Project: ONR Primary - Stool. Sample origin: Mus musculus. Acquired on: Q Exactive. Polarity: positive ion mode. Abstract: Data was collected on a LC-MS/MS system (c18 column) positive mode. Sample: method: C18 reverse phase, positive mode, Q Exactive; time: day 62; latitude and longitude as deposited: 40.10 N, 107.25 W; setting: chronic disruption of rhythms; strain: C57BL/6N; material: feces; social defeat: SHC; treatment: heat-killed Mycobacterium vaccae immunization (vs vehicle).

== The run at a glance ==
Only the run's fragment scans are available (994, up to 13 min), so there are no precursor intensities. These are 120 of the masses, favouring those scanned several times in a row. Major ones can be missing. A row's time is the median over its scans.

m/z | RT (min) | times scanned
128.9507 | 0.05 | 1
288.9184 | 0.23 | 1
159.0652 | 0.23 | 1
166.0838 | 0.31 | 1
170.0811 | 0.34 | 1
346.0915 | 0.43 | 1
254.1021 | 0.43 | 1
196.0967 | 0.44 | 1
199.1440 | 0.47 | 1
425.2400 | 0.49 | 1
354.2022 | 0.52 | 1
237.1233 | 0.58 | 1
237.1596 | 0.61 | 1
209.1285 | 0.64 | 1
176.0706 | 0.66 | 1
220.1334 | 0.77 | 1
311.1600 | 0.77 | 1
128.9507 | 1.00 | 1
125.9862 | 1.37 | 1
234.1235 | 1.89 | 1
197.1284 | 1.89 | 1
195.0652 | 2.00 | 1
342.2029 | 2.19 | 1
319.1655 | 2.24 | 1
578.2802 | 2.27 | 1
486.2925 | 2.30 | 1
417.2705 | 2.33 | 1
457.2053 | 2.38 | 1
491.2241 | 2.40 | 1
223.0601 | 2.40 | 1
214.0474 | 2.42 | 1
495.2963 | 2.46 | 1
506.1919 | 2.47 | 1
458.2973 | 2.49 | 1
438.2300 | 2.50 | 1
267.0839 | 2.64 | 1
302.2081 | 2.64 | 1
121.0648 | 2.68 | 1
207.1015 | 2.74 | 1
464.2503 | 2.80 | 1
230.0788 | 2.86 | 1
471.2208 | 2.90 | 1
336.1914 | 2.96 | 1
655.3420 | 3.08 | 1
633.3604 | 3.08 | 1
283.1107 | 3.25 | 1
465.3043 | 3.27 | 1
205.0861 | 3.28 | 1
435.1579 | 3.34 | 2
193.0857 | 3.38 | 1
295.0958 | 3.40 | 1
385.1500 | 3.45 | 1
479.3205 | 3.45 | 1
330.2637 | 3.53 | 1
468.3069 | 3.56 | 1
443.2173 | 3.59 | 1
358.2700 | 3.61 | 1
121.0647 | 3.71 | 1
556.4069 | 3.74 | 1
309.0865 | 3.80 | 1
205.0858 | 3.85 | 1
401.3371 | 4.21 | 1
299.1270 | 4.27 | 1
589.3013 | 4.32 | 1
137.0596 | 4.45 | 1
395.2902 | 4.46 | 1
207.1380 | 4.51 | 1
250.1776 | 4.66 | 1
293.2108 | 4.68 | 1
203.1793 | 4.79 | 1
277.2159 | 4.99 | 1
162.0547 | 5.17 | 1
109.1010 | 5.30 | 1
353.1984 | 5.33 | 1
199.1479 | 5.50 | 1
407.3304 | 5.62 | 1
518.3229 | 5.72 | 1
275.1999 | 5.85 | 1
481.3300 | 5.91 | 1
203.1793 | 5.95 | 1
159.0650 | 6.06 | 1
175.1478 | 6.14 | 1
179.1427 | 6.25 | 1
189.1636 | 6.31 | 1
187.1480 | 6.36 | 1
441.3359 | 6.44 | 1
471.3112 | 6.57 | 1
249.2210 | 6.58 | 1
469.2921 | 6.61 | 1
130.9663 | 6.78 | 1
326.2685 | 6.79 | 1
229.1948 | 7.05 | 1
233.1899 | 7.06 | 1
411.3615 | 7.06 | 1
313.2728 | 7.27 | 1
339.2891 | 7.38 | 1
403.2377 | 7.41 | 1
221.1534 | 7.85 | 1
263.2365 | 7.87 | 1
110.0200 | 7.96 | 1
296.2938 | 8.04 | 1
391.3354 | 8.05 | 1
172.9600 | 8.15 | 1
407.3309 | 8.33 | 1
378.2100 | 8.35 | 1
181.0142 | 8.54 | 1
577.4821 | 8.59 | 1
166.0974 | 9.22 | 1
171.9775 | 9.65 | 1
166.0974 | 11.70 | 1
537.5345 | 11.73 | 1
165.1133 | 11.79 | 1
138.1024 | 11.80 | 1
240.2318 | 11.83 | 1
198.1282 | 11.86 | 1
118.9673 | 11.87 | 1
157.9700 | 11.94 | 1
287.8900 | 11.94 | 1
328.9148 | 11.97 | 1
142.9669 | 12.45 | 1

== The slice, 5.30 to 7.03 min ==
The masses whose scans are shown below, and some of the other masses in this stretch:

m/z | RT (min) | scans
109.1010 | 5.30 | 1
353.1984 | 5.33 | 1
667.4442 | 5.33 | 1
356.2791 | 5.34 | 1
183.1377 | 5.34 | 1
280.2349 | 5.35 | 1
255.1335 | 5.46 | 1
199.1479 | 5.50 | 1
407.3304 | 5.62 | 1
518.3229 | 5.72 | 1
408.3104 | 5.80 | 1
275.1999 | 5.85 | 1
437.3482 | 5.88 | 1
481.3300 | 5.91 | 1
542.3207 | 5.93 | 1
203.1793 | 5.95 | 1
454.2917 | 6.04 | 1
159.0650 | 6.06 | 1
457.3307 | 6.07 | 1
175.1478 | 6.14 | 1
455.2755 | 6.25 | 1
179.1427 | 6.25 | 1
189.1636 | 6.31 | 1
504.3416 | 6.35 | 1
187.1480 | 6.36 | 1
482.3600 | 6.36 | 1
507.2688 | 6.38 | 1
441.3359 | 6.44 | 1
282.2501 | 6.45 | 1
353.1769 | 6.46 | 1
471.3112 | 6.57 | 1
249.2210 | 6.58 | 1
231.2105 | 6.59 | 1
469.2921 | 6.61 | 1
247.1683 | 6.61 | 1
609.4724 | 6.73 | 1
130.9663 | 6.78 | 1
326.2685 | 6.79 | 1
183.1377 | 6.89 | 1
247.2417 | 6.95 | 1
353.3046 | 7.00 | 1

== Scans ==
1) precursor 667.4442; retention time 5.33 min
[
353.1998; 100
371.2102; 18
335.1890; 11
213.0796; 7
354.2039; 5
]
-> Formula candidates: C34H69O8P2+, score 0.22.

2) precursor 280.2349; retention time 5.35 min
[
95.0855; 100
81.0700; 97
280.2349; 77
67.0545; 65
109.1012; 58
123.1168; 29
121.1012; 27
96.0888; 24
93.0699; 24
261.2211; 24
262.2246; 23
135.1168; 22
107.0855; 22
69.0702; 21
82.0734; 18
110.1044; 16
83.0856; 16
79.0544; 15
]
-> Ion formula C18H31O2+; adduct and structure open. Confidence 0.98. Likely class: Fatty Acyls. What was isolated is the M+1 isotope of that ion.

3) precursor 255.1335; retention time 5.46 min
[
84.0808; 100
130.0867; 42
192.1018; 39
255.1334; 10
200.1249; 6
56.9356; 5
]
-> [M+H]+ of C12H18N2O4, probably Furosine, NC(CCCCNCC(=O)c1ccco1)C(=O)O. Confidence 0.77. Likely class: Carboxylic acids and derivatives.
Annotated peaks:
- m/z 84.0808 C5H10N+
- m/z 130.0867 C6H12NO2+
- m/z 192.1018 C11H14NO2+ (CH5NO2 lost)
- m/z 255.1334 precursor
Chance of each structure for C12H18N2O4 [M+H]+:
- Furosine, NC(CCCCNCC(=O)c1ccco1)C(=O)O 0.77
- something else 0.23

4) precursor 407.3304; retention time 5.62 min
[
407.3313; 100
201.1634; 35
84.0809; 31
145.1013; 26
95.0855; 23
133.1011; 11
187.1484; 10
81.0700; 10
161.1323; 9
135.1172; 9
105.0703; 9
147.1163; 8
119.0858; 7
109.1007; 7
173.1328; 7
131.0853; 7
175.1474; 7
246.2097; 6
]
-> Small ions: 173.1328 C13H17+, 161.1323 C12H17+, 147.1163 C11H15+, 145.1013 C11H13+, 135.1172 C10H15+, 133.1011 C10H13+, 131.0853 C10H11+, 119.0858 C9H11+, 109.1007 C8H13+, 105.0703 C8H9+, 95.0855 C7H11+, 84.0809 C5H10N+, 81.0700 C6H9+. Possible markers: 84.0809 (lysine or pipecolate immonium).

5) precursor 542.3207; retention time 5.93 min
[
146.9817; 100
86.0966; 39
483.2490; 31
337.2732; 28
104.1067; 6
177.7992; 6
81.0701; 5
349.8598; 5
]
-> Likely formula C26H50NO7P ([M+Na]+, ion C26H50NNaO7P+). Confidence 0.92.
Annotated peaks:
- m/z 81.0701 C6H9+
- m/z 86.0966 C5H12N+
- m/z 104.1067 C5H14NO+
- m/z 146.9817 C2H5NaO4P+
- m/z 337.2732 C21H37O3+
- m/z 483.2490 C23H41NaO7P+ (C3H9N lost)

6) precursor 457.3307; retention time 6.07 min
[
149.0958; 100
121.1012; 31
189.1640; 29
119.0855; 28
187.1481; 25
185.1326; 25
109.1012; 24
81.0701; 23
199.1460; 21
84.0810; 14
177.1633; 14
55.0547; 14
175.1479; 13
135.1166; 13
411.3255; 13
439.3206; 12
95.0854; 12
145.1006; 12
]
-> Precursor loses H2O to 439.3206, CH2O2 to 411.3255. Small ions: 145.1006 C11H13+, 135.1166 C10H15+, 121.1012 C9H13+, 119.0855 C9H11+, 109.1012 C8H13+, 95.0854 C7H11+, 84.0810 C5H10N+, 81.0701 C6H9+, 55.0547 C4H7+.

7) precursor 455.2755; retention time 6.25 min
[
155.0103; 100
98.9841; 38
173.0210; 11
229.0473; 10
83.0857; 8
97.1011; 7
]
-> A weak lead: LPG O-15:1, C21H43O8P, [M+H]+. Confidence 0.50.
Annotated peaks:
- m/z 83.0857 C6H11+
- m/z 97.1011 C7H13+
- m/z 98.9841 H4O4P+
- m/z 155.0103 C3H8O5P+
- m/z 173.0210 C3H10O6P+
- m/z 229.0473 C6H14O7P+

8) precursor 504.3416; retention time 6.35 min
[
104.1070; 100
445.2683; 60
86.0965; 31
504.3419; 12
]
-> A weak lead: LPC O-16:0, C24H52NO6P, [M+Na]+. Confidence 0.64.
Annotated peaks:
- m/z 86.0965 C5H12N+
- m/z 104.1070 C5H14NO+
- m/z 445.2683 C21H43NaO6P+ (C3H9N lost)
- m/z 504.3419 precursor

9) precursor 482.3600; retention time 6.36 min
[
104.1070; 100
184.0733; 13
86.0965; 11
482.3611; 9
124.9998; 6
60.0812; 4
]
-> Comes out with scan 8, and together they fit one molecule, C24H52NO6P, as [M+Na]+ there and [M+H]+ here. Lipid LPC O-16:0 (C24H52NO6P, [M+H]+), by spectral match. Class: ether lysophosphatidylcholine.
Annotated peaks:
- m/z 60.0812 C3H10N+
- m/z 86.0965 C5H12N+
- m/z 104.1070 C5H14NO+
- m/z 124.9998 C2H6O4P+
- m/z 184.0733 C5H15NO4P+
- m/z 482.3611 precursor

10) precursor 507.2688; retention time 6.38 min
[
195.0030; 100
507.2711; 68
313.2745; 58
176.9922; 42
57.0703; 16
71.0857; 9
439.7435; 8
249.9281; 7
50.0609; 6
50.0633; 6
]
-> A weak lead: LPG 16:0, C22H45O9P, [M+Na]+. Confidence 0.57.
Annotated peaks:
- m/z 57.0703 C4H9+
- m/z 71.0857 C5H11+
- m/z 176.9922 C3H7NaO5P+
- m/z 195.0030 C3H9NaO6P+
- m/z 313.2745 C19H37O3+
- m/z 507.2711 precursor

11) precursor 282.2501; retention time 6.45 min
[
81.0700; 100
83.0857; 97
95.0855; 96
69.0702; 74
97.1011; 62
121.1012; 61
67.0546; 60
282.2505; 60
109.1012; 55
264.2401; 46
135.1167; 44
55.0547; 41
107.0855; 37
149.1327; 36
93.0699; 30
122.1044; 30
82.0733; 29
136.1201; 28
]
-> Ion formula C18H33O2+; adduct and structure open. What was isolated is the M+1 isotope of that ion. Confidence 0.95.

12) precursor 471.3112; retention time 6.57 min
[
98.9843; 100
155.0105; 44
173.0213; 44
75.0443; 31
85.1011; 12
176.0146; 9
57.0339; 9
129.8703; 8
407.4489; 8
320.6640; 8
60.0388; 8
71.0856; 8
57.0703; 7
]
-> Small ions: 85.1011 C6H13+, 75.0443 C3H7O2+, 71.0856 C5H11+, 57.0703 C4H9+, 57.0339 C3H5O+.

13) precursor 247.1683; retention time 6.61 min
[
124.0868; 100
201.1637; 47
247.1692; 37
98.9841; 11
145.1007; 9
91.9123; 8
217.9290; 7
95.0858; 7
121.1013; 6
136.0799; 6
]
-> Tentative composition C16H23O2+.

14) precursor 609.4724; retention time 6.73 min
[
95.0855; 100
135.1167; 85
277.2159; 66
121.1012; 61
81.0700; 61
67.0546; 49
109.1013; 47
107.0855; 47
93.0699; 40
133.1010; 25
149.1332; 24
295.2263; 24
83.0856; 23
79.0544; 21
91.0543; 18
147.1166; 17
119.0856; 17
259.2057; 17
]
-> Formula candidates: C36H65O7+, score 0.85. Top candidate: [M+H]+ of C36H64O7. Under C36H65O7+: peaks explained: 295.2263 C18H31O3+, 277.2159 C18H29O2+, 259.2057 C18H27O+, 149.1332 C11H17+, 147.1166 C11H15+, 135.1167 C10H15+, 133.1010 C10H13+, 121.1012 C9H13+, 119.0856 C9H11+, 109.1013 C8H13+, 107.0855 C8H11+, 95.0855 C7H11+, 93.0699 C7H9+, 91.0543 C7H7+, 83.0856 C6H11+, 81.0700 C6H9+, 79.0544 C6H7+, 67.0546 C5H7+.

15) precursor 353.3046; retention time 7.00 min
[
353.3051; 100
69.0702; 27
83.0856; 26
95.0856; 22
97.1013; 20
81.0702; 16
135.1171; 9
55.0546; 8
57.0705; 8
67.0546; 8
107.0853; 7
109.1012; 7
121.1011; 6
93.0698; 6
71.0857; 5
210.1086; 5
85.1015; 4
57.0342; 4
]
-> Probably MG 19:1, C22H42O4, as [M+H-H2O]+. Confidence 0.84.
Annotated peaks:
- m/z 55.0546 C4H7+
- m/z 57.0342 C3H5O+
- m/z 57.0705 C4H9+
- m/z 67.0546 C5H7+
- m/z 69.0702 C5H9+
- m/z 71.0857 C5H11+
- m/z 81.0702 C6H9+
- m/z 83.0856 C6H11+
- m/z 85.1015 C6H13+
- m/z 93.0698 C7H9+
- m/z 95.0856 C7H11+
- m/z 97.1013 C7H13+
- m/z 107.0853 C8H11+
- m/z 109.1012 C8H13+
- m/z 121.1011 C9H13+
- m/z 135.1171 C10H15+
- m/z 353.3051 precursor

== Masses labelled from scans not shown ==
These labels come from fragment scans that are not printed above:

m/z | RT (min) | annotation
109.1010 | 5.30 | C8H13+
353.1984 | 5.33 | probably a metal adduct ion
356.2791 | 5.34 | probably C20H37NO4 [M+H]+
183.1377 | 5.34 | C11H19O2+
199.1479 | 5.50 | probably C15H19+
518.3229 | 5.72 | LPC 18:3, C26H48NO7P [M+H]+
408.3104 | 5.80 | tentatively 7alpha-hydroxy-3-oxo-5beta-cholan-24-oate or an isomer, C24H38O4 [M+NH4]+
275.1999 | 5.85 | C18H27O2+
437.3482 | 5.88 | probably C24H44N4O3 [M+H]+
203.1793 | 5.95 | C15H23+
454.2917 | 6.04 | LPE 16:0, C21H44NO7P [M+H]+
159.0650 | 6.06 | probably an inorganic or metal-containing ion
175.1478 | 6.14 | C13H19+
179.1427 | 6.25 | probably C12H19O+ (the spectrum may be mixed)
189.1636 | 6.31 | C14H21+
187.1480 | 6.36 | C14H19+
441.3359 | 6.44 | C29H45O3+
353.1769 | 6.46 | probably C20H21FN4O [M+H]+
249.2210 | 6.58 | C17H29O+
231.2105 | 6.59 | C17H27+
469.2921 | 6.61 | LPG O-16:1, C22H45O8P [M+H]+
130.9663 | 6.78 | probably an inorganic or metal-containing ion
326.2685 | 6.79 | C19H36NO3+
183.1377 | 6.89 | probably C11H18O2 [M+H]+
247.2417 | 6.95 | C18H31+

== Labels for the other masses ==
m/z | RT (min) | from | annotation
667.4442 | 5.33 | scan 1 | unknown
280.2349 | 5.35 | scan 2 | perhaps an isotope peak of C18H31O2+
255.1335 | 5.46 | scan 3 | likely Furosine, C12H18N2O4 [M+H]+
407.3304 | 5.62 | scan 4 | unknown
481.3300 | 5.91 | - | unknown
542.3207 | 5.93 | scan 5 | probably C26H50NO7P [M+Na]+
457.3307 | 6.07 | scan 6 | unknown
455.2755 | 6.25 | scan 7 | tentatively LPG O-15:1, C21H43O8P [M+H]+
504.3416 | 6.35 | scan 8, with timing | probably [M+Na]+ of the molecule that gives 482.3600 (putatively LPC O-16:0)
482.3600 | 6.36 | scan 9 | putatively LPC O-16:0, C24H52NO6P [M+H]+
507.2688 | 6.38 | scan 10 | tentatively LPG 16:0, C22H45O9P [M+Na]+
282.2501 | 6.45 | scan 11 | perhaps an isotope peak of C18H33O2+
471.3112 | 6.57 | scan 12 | unknown
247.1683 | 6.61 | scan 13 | tentatively C16H23O2+
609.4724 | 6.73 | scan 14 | unknown
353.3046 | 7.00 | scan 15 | likely MG 19:1, C22H42O4 [M+H-H2O]+

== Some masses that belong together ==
- At 6.36 min, 2 masses probably come from one molecule, putatively LPC O-16:0 (C24H52NO6P): 482.3600 [M+H]+ and 504.3416 [M+Na]+.